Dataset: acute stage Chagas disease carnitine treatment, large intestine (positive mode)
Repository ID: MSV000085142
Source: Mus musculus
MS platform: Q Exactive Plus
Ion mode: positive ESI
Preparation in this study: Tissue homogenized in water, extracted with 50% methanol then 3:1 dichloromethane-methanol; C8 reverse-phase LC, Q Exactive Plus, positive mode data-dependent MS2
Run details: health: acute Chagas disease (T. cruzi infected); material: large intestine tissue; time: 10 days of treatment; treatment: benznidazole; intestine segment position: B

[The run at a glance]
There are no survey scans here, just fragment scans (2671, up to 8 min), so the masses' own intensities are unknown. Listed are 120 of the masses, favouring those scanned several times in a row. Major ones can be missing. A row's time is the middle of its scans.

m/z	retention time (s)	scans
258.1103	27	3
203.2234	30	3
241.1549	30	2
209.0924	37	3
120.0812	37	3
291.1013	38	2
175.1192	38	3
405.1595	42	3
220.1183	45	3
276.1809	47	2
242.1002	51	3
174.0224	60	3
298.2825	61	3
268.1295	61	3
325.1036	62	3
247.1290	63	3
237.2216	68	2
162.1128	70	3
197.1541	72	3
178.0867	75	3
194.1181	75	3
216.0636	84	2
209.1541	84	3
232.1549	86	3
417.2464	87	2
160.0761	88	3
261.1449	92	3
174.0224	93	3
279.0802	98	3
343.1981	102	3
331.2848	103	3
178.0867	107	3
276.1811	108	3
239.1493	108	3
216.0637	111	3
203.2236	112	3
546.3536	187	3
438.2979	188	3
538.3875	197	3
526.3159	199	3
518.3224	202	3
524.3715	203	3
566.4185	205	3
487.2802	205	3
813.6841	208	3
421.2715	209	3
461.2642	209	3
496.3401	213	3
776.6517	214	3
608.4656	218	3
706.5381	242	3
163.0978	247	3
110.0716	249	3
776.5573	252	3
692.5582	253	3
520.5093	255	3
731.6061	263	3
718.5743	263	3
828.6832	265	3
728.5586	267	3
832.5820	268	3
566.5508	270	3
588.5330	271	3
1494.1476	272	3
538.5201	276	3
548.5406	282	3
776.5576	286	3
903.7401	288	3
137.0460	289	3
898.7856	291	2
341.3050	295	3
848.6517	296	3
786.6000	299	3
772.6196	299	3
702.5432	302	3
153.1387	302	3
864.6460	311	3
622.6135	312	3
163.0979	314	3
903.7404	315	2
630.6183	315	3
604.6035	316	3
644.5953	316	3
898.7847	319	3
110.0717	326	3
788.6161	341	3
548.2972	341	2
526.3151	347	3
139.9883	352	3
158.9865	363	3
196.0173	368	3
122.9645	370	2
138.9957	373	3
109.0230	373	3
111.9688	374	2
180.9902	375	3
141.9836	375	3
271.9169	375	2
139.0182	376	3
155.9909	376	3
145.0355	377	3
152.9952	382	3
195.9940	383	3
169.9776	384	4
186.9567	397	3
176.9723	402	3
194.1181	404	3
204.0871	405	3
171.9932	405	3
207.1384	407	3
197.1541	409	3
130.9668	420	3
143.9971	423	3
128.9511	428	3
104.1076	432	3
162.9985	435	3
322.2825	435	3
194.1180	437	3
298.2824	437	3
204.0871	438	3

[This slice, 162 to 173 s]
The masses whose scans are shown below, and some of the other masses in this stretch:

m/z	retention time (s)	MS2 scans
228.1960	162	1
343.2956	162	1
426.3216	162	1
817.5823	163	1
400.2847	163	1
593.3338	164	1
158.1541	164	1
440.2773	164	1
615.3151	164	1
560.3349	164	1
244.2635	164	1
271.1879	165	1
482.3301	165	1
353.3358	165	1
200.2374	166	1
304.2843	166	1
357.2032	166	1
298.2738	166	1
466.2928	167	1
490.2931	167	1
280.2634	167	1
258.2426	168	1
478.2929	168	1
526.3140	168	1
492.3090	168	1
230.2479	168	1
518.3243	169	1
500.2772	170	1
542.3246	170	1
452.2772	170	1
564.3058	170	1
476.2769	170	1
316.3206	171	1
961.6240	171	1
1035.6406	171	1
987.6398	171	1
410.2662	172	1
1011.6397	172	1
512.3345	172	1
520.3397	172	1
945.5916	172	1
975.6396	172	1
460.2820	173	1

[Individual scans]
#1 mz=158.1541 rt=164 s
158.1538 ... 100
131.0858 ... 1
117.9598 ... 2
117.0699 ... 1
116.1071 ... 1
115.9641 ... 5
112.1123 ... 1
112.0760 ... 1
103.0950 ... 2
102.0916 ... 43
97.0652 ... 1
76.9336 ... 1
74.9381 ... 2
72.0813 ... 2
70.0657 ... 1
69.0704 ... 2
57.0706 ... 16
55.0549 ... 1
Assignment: Assigned ions: 102.0916 C5H12NO+, 72.0813 C4H10N+, 69.0704 C5H9+, 57.0706 C4H9+. C9H20NO+; most likely C9H19NO as [M+H]+. No structure assigned. Confidence 0.94.

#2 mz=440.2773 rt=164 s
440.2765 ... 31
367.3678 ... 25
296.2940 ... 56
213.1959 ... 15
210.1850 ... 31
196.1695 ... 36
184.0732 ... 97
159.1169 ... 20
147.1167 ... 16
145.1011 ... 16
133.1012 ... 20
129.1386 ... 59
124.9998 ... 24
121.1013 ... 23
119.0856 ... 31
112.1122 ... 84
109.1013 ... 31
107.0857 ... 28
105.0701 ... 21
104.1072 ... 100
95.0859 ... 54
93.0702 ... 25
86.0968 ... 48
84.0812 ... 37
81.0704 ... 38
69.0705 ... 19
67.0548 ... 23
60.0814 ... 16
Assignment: Assigned product ions: 184.0732 C5H15NO4P+, 112.1122 C7H14N+, 104.1072 C5H14NO+, 95.0859 C7H11+. Fragments are those of a lysophosphatidylcholine. Mass fits LPC 12:0, C20H42NO7P, as [M+H]+. Branching and the place of the chain on the backbone are not determined.

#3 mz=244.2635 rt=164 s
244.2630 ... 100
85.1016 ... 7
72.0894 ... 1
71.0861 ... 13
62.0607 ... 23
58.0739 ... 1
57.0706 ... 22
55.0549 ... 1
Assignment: Assigned ions: 85.1016 C6H13+, 71.0861 C5H11+, 62.0607 C2H8NO+, 57.0706 C4H9+. Ion formula C15H34NO+; adduct and structure open. Confidence 1.00.

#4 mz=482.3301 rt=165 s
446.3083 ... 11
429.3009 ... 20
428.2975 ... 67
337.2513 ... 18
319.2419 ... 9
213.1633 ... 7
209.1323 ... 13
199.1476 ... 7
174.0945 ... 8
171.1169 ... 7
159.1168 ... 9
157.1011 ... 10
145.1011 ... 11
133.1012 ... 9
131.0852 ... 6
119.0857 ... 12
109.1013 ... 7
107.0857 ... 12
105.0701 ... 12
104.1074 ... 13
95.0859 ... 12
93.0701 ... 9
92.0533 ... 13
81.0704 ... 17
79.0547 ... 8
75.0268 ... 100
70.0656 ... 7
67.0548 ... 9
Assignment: C27H48NO4S+; most likely C27H47NO4S as [M+H]+. No structure assigned. Confidence 0.96.
Structure candidates for C27H47NO4S [M+H]+, most likely first: CSCCNC(=O)CCC(C)C1CCC2C3C(O)CC4CC(O)CCC4(C)C3CC(O)C12C, p=0.45; CSCCNC(=O)CCC(C)C1CCC2C3C(O)C(O)C4CC(O)CCC4(C)C3CCC12C, p=0.14; CSCCNC(=O)CCC(C)C1C(O)CC2C3C(O)CC4CC(O)CCC4(C)C3CCC21C (in silico), p=0.03; not listed, p=0.38

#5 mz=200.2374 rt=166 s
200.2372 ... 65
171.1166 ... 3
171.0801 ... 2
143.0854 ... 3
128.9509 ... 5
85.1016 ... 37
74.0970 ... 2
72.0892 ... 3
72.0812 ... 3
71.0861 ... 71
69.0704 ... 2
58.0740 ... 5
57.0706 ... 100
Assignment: Fragments: 85.1016 C6H13+, 71.0861 C5H11+, 57.0706 C4H9+. Ion formula C13H30N+; adduct and structure open. Confidence 1.00.

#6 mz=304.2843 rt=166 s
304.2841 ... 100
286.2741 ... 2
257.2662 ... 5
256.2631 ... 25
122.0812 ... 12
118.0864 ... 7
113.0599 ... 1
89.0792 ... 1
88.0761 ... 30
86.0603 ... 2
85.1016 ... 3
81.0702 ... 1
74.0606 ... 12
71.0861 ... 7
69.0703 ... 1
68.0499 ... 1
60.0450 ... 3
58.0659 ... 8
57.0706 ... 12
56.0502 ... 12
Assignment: Ion formula C17H38NO3+; adduct and structure open. Confidence 0.98. Class: Organonitrogen compounds.

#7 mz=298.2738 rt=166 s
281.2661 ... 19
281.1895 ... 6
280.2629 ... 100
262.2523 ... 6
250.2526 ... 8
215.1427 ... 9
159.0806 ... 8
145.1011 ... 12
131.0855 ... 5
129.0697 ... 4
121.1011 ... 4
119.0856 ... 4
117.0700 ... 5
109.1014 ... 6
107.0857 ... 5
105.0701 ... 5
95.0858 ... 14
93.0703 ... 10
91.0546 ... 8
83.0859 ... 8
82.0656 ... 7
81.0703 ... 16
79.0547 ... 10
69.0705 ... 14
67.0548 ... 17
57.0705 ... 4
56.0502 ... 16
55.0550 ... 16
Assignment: Fragments: 280.2629 C18H34NO+, 67.0548 C5H7+. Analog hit: SPB 17:1;O2 | [M+H]+ | delta +12.0000 | +C. Ion C18H36NO2+, neutral C18H35NO2. Treat the relationship as a lead only.

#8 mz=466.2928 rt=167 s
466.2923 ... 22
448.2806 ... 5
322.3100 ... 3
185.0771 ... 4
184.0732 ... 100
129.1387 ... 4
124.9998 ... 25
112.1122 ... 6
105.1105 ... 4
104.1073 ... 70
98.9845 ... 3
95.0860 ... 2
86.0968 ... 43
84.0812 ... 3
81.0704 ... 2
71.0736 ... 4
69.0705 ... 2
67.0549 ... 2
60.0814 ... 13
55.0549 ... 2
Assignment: Fragments are those of a lysophosphatidylcholine. Mass fits LPC 14:1, C22H44NO7P, as [M+H]+.

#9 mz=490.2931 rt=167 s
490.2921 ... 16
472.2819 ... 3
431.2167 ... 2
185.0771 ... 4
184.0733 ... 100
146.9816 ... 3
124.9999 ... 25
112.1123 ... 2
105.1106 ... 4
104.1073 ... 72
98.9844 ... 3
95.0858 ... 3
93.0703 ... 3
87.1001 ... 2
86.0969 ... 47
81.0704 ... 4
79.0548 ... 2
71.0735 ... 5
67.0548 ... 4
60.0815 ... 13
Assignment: [M+Na]+ of C22H46NO7P. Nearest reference: LPC 14:0; the fit is partial. Branching and the place of the chain on the backbone are not determined.

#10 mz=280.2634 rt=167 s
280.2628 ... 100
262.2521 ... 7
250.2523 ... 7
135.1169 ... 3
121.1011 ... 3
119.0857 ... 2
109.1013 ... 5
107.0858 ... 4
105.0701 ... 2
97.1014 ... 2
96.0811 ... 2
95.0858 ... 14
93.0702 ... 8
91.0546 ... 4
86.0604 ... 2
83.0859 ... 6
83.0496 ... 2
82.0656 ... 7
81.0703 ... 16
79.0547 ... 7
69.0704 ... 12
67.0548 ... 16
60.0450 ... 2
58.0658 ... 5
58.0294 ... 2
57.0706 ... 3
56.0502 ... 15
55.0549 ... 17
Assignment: Elutes with scan 7, and together they fit one molecule, C18H35NO2, as [M+H]+ there and [M+H-H2O]+ here. So this ion is probably C18H34NO+.

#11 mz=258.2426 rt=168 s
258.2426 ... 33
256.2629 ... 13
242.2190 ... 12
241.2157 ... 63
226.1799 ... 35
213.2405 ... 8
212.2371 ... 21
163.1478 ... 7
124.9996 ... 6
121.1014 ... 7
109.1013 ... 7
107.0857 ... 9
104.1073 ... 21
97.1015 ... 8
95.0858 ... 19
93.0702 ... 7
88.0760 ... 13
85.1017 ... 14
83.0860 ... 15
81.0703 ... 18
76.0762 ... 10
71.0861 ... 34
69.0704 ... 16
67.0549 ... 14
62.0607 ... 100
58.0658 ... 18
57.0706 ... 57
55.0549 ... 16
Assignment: NAE 13:0, C15H31NO2, [M+H]+; N-acylethanolamine by its class-specific fragments. The spectrum gives chain length, not branching or attachment site.

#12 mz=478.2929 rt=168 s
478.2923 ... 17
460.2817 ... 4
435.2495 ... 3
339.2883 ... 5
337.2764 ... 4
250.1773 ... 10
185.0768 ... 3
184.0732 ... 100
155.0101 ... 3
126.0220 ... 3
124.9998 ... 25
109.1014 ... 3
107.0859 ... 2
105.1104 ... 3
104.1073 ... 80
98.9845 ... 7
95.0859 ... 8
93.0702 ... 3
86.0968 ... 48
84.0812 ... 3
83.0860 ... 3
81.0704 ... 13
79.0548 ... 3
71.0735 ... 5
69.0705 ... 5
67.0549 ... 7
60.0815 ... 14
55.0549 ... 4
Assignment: Lipid: LPC 15:2 (C23H44NO7P, [M+H]+).

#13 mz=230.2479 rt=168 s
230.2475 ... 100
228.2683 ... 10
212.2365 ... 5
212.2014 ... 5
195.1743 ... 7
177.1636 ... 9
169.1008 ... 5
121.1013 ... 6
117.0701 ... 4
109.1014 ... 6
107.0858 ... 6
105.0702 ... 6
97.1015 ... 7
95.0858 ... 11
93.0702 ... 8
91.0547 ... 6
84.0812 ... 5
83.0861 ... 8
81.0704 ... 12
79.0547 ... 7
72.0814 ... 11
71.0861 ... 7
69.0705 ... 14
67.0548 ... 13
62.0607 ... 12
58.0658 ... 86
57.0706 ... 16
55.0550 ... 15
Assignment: Ion formula C14H32NO+; adduct and structure open. Confidence 1.00.
Structure candidates for C14H28O [M+NH4]+, most likely first: Tetradecanal, CCCCCCCCCCCCCC=O, p=0.18; not listed, p=0.82

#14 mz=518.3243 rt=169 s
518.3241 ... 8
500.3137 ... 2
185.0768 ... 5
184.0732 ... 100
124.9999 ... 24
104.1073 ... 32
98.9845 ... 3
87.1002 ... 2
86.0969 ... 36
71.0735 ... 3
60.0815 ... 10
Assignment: [M+H]+ of LPC 18:3, C26H48NO7P (rule-based lipid annotation).

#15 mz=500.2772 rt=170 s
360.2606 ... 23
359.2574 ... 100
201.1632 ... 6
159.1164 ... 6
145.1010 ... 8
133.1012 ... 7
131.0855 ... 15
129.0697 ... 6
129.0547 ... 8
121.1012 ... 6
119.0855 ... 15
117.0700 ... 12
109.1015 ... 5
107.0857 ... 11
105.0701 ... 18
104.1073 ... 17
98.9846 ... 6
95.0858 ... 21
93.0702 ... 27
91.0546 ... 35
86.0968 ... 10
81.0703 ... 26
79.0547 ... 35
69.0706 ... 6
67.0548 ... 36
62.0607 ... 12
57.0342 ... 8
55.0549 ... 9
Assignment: Lipid: LPE 20:5 (C25H42NO7P, [M+H]+).

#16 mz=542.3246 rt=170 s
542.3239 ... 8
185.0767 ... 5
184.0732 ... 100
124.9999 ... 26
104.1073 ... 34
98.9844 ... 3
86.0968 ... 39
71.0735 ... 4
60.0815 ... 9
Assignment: Ion formula C26H50NNaO7P+; adduct and structure open. This ion alone may not settle the call. Confidence 0.93.

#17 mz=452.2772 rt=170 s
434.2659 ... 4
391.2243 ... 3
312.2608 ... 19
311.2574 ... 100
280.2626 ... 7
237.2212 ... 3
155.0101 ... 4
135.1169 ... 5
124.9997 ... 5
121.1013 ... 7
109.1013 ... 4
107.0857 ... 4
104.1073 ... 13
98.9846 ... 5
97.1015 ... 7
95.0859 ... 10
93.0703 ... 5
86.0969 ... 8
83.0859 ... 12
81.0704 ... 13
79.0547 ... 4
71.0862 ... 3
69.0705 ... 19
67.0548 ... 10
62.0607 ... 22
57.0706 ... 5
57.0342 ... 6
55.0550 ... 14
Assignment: Level 3: LPE 16:1 | C21H42NO7P | [M+H]+. The chain is known only by its carbons and double bonds.

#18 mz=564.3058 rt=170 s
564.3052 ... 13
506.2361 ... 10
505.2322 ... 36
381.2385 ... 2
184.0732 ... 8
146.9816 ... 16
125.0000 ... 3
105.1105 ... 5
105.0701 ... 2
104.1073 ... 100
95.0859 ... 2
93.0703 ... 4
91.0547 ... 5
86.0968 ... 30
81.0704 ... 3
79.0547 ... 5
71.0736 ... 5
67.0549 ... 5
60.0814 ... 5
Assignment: Precursor loses C3H9N to 505.2322. Fragment formulas: 505.2322 C25H39NaO7P+, 104.1073 C5H14NO+, 86.0968 C5H12N+. A weak lead: LPC 20:5, C28H48NO7P, [M+Na]+. Confidence 0.50.

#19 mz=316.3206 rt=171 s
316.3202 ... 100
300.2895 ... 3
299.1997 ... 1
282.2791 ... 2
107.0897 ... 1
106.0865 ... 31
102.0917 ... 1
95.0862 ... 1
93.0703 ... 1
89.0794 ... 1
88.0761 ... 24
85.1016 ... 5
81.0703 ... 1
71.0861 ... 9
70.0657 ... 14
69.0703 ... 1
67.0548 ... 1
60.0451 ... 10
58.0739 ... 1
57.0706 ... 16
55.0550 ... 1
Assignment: Ion formula C19H42NO2+; adduct and structure open. Confidence 1.00.

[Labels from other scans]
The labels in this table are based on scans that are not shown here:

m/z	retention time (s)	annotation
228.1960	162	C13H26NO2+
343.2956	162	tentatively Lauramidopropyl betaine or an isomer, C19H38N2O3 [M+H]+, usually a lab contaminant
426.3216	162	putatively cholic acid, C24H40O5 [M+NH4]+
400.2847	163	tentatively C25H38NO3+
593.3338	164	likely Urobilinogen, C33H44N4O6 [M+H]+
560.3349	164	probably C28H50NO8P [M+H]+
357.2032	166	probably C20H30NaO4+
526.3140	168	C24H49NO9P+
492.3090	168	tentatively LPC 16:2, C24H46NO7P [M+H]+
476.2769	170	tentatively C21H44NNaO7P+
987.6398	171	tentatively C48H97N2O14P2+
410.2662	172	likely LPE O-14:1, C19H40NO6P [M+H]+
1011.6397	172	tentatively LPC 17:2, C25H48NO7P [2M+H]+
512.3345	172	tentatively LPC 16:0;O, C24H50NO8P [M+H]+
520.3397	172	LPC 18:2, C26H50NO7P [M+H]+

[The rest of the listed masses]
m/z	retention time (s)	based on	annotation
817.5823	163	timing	probably [2M+H]+ of the molecule that gives 426.3216 (putatively cholic acid)
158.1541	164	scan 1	probably C9H19NO [M+H]+
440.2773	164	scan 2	LPC 12:0, C20H42NO7P [M+H]+
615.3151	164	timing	probably [M+Na]+ of the molecule that gives 593.3338 (likely Urobilinogen)
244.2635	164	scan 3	C15H34NO+
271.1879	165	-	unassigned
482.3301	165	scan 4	probably C27H47NO4S [M+H]+
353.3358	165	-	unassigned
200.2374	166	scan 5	C13H30N+
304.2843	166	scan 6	C17H38NO3+
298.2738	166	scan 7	probably C18H35NO2 [M+H]+
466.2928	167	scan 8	LPC 14:1, C22H44NO7P [M+H]+
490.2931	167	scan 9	tentatively LPC 14:0 or an isomer, C22H46NO7P [M+Na]+
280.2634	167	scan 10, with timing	probably [M+H-H2O]+ of the molecule that gives 298.2738 (C18H35NO2)
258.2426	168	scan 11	NAE 13:0, C15H31NO2 [M+H]+
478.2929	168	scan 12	LPC 15:2, C23H44NO7P [M+H]+
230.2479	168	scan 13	C14H32NO+
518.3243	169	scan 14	LPC 18:3, C26H48NO7P [M+H]+
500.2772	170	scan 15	LPE 20:5, C25H42NO7P [M+H]+
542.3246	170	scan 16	probably C26H50NNaO7P+
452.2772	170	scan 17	LPE 16:1, C21H42NO7P [M+H]+
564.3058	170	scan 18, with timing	tentatively LPC 20:5, C28H48NO7P [M+Na]+, though it may just be [M+2Na-H]+ of the molecule that gives 520.3397 (LPC 18:2)
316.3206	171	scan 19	C19H42NO2+
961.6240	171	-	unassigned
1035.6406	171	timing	probably [2M+H]+ of the molecule that gives 518.3243 (LPC 18:3)
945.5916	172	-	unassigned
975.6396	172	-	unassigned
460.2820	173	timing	probably [M+H-H2O]+ of the molecule that gives 478.2929 (LPC 15:2)

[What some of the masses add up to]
- At 162 s, 2 masses probably come from one molecule, putatively cholic acid (C24H40O5): 426.3216 [M+NH4]+ and 817.5823 [2M+H]+.
- At 164 s, 2 masses probably come from one molecule, likely Urobilinogen (C33H44N4O6): 593.3338 [M+H]+ and 615.3151 [M+Na]+.
- At 166 s, 2 masses probably come from one molecule, C18H35NO2: 298.2738 [M+H]+ and 280.2634 [M+H-H2O]+.
- At 168 s, 2 masses probably come from one molecule, LPC 15:2 (C23H44NO7P): 478.2929 [M+H]+ and 460.2820 [M+H-H2O]+.
- At 169 s, 2 masses probably come from one molecule, LPC 18:3 (C26H48NO7P): 518.3243 [M+H]+ and 1035.6406 [2M+H]+.